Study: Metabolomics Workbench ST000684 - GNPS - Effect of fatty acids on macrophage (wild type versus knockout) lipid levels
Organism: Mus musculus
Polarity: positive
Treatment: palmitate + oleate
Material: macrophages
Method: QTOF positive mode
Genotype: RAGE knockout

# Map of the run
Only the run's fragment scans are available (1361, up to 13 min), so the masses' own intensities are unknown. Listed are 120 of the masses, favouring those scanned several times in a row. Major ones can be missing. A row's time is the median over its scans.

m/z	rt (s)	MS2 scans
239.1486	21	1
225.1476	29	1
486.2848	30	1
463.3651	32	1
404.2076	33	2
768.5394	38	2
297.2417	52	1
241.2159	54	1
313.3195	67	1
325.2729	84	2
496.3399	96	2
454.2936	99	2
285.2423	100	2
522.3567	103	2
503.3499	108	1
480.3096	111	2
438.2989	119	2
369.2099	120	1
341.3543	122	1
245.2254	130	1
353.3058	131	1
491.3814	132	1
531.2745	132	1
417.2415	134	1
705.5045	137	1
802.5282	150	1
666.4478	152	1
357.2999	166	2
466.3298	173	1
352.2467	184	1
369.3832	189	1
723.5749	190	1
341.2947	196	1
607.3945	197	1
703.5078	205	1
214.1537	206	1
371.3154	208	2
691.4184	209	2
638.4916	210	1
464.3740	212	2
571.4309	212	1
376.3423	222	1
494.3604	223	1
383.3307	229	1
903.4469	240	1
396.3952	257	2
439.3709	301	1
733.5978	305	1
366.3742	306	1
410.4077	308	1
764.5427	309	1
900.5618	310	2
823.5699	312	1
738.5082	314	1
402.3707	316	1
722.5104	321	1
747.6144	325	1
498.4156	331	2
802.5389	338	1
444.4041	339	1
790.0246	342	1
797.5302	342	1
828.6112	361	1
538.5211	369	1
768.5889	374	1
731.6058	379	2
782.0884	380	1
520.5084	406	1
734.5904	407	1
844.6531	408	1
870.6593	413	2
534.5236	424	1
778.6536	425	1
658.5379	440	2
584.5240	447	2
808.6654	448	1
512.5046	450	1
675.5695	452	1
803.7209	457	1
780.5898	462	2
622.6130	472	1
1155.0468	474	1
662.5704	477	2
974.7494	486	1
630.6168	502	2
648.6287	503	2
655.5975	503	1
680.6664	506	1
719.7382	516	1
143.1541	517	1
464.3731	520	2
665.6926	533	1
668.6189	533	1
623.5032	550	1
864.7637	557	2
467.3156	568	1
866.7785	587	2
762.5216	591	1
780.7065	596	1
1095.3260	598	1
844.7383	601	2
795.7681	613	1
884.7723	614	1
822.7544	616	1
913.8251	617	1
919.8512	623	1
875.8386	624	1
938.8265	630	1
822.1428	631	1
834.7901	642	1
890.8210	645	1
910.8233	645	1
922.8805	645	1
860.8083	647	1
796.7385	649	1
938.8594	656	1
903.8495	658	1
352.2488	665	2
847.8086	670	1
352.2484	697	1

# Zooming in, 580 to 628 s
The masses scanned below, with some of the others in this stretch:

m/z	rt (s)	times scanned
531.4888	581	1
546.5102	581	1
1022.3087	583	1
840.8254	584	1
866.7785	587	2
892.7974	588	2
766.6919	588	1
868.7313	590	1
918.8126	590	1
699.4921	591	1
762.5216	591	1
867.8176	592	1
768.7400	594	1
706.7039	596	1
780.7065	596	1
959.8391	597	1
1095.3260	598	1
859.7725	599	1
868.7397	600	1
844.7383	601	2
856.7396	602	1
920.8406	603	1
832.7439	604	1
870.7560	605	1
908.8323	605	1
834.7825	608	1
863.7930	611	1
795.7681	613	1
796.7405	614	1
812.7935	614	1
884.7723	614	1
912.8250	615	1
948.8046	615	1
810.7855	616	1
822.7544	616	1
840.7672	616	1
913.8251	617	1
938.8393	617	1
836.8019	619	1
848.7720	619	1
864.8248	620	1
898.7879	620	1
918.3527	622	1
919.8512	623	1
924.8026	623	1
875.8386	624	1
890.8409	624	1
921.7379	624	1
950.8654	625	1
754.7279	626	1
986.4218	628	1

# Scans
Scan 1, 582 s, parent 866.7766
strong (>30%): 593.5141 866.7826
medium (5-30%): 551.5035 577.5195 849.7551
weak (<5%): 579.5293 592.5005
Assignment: Ion formula probably C53H104NO7+.
Peaks:
  551.5035: C35H67O4+
  577.5195: C37H69O4+
  593.5141: C37H69O5+
  849.7551: C53H101O7+ (NH3 lost)
  866.7826: C53H104NO7+ precursor

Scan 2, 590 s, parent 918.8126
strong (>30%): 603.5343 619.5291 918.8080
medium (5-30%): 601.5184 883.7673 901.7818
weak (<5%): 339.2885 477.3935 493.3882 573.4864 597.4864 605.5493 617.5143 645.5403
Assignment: Ion formula C57H108NO7+; adduct and structure open. (p = 0.99). Likely class: Glycerolipids.
Peaks:
  477.3935: C30H53O4+
  493.3882: C30H53O5+
  573.4864: C37H65O4+
  601.5184: C39H69O4+
  603.5343: C39H71O4+
  619.5291: C39H71O5+
  901.7818: C57H105O7+ (NH3 lost)
  918.8080: C57H108NO7+ precursor

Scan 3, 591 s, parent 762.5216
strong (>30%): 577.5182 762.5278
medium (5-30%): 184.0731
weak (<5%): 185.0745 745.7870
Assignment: Ion formula C40H77NO10P+; adduct and structure open. (p = 1.00). Likely class: Glycerophospholipids.
Peaks:
  184.0731: C5H15NO4P+
  577.5182: C37H69O4+
  762.5278: C40H77NO10P+ precursor

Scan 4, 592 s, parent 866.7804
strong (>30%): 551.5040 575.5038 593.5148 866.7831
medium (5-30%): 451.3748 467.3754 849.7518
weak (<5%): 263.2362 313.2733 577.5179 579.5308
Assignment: Ion formula probably C53H104NO7+.
Peaks:
  313.2733: C19H37O3+
  551.5040: C35H67O4+
  593.5148: C37H69O5+
  849.7518: C53H101O7+ (NH3 lost)
  866.7831: C53H104NO7+ precursor

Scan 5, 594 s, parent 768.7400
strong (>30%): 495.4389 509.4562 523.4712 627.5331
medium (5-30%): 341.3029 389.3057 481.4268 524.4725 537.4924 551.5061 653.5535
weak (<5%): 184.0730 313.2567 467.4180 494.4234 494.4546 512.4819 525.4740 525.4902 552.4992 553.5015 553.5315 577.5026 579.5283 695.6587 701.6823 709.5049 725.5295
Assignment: Ion formula probably C48H98NO5+.

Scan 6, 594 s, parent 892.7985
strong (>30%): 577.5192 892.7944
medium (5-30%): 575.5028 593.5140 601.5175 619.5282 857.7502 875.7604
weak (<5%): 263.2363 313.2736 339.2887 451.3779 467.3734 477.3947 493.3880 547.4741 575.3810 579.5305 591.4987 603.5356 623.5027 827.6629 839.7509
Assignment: Likely formula C55H102O7 ([M+NH4]+, ion C55H106NO7+). (p = 0.92).
Peaks:
  451.3779: C28H51O4+
  467.3734: C28H51O5+
  477.3947: C30H53O4+
  493.3880: C30H53O5+
  547.4741: C35H63O4+
  575.5028: C37H67O4+
  577.5192: C37H69O4+
  593.5140: C37H69O5+
  619.5282: C39H71O5+
  892.7944: C55H106NO7+ precursor

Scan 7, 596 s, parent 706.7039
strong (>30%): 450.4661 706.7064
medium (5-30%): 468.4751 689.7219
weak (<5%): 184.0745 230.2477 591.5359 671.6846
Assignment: Ion formula C46H92NO3+; adduct and structure open. (p = 0.95). Likely class: Fatty Acyls.
Peaks:
  450.4661: C30H60NO+
  468.4751: C30H62NO2+
  706.7064: C46H92NO3+ precursor

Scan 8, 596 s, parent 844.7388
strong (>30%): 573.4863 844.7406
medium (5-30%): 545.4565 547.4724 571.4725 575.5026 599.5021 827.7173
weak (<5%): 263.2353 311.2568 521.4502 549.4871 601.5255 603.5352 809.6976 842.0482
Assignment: Level 3: TG 50:4 | C53H94O6 | [M+NH4]+.
Peaks:
  545.4565: C35H61O4+
  547.4724: C35H63O4+
  549.4871: C35H65O4+
  571.4725: C37H63O4+
  573.4863: C37H65O4+
  575.5026: C37H67O4+
  599.5021: C39H67O4+
  809.6976: C53H93O5+ (H2O + NH3 lost)
  827.7173: C53H95O6+ (NH3 lost)
  844.7406: C53H98NO6+ precursor

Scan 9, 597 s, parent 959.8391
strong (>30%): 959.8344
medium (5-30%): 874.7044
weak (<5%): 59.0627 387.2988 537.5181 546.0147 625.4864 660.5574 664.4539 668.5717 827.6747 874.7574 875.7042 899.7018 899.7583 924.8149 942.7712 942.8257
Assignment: Ion formula probably C59H111N2O7+. Another ion of the same compound would help confirm this.

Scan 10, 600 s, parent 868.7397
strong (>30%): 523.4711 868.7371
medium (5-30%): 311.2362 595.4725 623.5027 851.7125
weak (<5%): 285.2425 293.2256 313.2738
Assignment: triacylglycerol; TG 52:6; C55H94O6; [M+NH4]+. Only the total of carbons and double bonds is known.
Peaks:
  293.2256: C22H29+
  311.2362: C22H31O+
  523.4711: C33H63O4+
  595.4725: C39H63O4+
  623.5027: C41H67O4+
  851.7125: C55H95O6+ (NH3 lost)
  868.7371: C55H98NO6+ precursor

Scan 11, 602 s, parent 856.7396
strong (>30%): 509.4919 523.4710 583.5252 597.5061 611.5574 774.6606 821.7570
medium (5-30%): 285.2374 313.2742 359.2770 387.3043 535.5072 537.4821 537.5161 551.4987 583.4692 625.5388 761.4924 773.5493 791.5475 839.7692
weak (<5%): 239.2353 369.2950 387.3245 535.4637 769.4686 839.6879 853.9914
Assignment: Ion formula probably C54H98NO6+. (p = 0.80). Likely class: Glycerolipids.
Peaks:
  313.2742: C19H37O3+
  359.2770: C20H39O5+
  387.3043: C29H39+
  509.4919: C33H65O3+
  523.4710: C33H63O4+
  535.5072: C35H67O3+
  583.4692: C38H63O4+
  597.5061: C36H69O6+
  611.5574: C38H75O5+
  625.5388: C38H73O6+
  774.6606: C48H88NO6+ (C6H10 lost)

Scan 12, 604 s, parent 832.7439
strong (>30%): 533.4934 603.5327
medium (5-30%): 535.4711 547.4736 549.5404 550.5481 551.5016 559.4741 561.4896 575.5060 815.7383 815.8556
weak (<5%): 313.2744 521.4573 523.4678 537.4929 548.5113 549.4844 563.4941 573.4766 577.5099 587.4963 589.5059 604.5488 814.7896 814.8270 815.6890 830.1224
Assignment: Ion formula probably C52H98NO6+.
Peaks:
  533.4934: C35H65O3+
  535.4711: C34H63O4+
  547.4736: C35H63O4+
  551.5016: C35H67O4+
  559.4741: C36H63O4+
  561.4896: C36H65O4+
  575.5060: C37H67O4+
  603.5327: C39H71O4+
  604.5488: C35H74NO6+

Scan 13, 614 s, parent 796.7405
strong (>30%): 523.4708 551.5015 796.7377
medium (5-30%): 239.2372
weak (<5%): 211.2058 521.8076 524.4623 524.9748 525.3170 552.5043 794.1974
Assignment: Level 3: TG 46:0 | C49H94O6 | [M+NH4]+.
Peaks:
  239.2372: C16H31O+
  523.4708: C33H63O4+
  551.5015: C35H67O4+
  796.7377: C49H98NO6+ precursor

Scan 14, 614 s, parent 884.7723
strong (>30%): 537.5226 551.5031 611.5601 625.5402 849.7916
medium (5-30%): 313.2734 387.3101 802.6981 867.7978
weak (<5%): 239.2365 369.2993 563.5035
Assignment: Ion formula probably C56H102NO6+.
Peaks:
  313.2734: C19H37O3+
  387.3101: C22H43O5+
  537.5226: C35H69O3+
  551.5031: C35H67O4+
  563.5035: C36H67O4+
  611.5601: C38H75O5+
  625.5402: C38H73O6+

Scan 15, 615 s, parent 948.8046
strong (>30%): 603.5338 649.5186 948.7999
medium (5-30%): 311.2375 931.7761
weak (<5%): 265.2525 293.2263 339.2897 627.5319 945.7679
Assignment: Level 3: TG 58:8 | C61H102O6 | [M+NH4]+.
Peaks:
  293.2263: C22H29+
  311.2375: C22H31O+
  339.2897: C21H39O3+
  603.5338: C39H71O4+
  649.5186: C43H69O4+
  931.7761: C61H103O6+ (NH3 lost)
  948.7999: C61H106NO6+ precursor

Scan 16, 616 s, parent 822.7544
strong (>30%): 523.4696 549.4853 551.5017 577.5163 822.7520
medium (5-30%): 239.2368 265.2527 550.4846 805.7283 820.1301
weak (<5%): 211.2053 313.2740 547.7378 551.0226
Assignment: Level 3: TG 48:1 | C51H96O6 | [M+NH4]+.
Peaks:
  239.2368: C16H31O+
  265.2527: C18H33O+
  523.4696: C33H63O4+
  549.4853: C35H65O4+
  550.4846: C34H64NO4+
  551.5017: C35H67O4+
  577.5163: C37H69O4+
  805.7283: C51H97O6+ (NH3 lost)
  822.7520: C51H100NO6+ precursor

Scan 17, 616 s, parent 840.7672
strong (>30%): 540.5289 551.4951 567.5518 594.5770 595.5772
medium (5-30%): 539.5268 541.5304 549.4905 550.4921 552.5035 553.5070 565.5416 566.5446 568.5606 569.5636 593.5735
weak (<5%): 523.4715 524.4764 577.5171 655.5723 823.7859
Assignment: Ion formula probably C51H102NO7+. Another ion of the same compound would help confirm this.

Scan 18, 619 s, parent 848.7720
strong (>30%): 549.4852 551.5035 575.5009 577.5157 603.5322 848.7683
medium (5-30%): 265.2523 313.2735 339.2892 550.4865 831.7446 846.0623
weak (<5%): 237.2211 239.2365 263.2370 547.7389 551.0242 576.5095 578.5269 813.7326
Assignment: triacylglycerol; TG 50:2; C53H98O6; [M+NH4]+.
Peaks:
  237.2211: C16H29O+
  239.2365: C16H31O+
  265.2523: C18H33O+
  313.2735: C19H37O3+
  339.2892: C21H39O3+
  549.4852: C35H65O4+
  551.5035: C35H67O4+
  575.5009: C37H67O4+
  577.5157: C37H69O4+
  603.5322: C39H71O4+
  831.7446: C53H99O6+ (NH3 lost)
  848.7683: C53H102NO6+ precursor

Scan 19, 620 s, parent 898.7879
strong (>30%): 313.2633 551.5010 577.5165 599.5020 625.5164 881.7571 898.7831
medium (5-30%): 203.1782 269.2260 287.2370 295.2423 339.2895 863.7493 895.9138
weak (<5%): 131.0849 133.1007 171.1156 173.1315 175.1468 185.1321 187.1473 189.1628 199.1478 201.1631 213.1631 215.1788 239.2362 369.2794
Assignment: Level 3: TG 54:5 | C57H100O6 | [M+NH4]+.
Peaks:
  201.1631: C15H21+
  203.1782: C15H23+
  239.2362: C16H31O+
  269.2260: C20H29+
  287.2370: C20H31O+
  295.2423: C22H31+
  339.2895: C21H39O3+
  551.5010: C35H67O4+
  577.5165: C37H69O4+
  599.5020: C39H67O4+
  625.5164: C41H69O4+
  863.7493: C57H99O5+ (H2O + NH3 lost)
  881.7571: C57H101O6+ (NH3 lost)
  898.7831: C57H104NO6+ precursor

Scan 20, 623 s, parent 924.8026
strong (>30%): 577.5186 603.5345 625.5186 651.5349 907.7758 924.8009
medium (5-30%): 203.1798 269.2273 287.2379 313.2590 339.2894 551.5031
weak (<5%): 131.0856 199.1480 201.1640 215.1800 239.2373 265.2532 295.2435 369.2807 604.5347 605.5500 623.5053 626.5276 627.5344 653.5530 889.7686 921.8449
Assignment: Ion formula C59H106NO6+; adduct and structure open. (p = 1.00).
Peaks:
  201.1640: C15H21+
  203.1798: C15H23+
  265.2532: C18H33O+
  269.2273: C20H29+
  287.2379: C20H31O+
  295.2435: C22H31+
  339.2894: C21H39O3+
  551.5031: C35H67O4+
  577.5186: C37H69O4+
  603.5345: C39H71O4+
  623.5053: C41H67O4+
  625.5186: C41H69O4+
  651.5349: C43H71O4+
  889.7686: C59H101O5+ (H2O + NH3 lost)
  907.7758: C59H103O6+ (NH3 lost)
  924.8009: C59H106NO6+ precursor

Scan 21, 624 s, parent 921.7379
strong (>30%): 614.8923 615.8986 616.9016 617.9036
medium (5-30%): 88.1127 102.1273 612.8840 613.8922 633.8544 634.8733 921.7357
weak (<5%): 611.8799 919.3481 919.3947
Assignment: Fragments with one fitting formula: 102.1273 C6H16N+, 88.1127 C5H14N+. No formula scored well. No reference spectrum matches.

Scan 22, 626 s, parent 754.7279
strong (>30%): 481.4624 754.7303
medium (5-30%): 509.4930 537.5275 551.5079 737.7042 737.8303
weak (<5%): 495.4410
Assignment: Ion formula probably C47H96NO5+.
Peaks:
  481.4624: C31H61O3+
  509.4930: C33H65O3+
  537.5275: C35H69O3+
  737.7042: C47H93O5+ (NH3 lost)
  754.7303: C47H96NO5+ precursor

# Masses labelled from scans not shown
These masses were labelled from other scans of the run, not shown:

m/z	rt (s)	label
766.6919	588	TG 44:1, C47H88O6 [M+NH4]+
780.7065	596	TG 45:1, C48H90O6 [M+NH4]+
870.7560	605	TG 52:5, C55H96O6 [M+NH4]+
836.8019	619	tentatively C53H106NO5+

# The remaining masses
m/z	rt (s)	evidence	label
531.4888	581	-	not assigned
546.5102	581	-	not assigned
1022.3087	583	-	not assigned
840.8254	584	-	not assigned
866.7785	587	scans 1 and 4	tentatively C53H104NO7+
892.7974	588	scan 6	probably C55H102O7 [M+NH4]+
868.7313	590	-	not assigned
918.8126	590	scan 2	C57H108NO7+
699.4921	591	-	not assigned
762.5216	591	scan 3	C40H77NO10P+
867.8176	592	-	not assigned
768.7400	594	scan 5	tentatively C48H98NO5+
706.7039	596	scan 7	C46H92NO3+
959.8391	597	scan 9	tentatively C59H111N2O7+
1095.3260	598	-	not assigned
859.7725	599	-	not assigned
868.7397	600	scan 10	TG 52:6, C55H94O6 [M+NH4]+
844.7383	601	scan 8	TG 50:4, C53H94O6 [M+NH4]+
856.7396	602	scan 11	tentatively C54H98NO6+
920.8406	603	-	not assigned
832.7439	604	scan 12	tentatively C52H98NO6+
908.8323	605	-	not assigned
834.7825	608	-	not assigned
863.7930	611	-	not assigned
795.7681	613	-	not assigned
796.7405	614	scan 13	TG 46:0, C49H94O6 [M+NH4]+
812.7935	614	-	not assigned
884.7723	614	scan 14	tentatively C56H102NO6+
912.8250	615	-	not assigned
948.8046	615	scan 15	TG 58:8, C61H102O6 [M+NH4]+
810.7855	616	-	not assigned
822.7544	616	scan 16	TG 48:1, C51H96O6 [M+NH4]+
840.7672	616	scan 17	tentatively C51H102NO7+
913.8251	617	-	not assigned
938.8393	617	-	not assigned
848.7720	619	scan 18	TG 50:2, C53H98O6 [M+NH4]+
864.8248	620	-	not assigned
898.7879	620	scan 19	TG 54:5, C57H100O6 [M+NH4]+
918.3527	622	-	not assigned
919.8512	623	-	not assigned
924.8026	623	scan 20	C59H106NO6+
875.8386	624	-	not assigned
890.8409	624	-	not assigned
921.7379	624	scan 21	not assigned
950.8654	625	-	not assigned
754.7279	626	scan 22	tentatively C47H96NO5+
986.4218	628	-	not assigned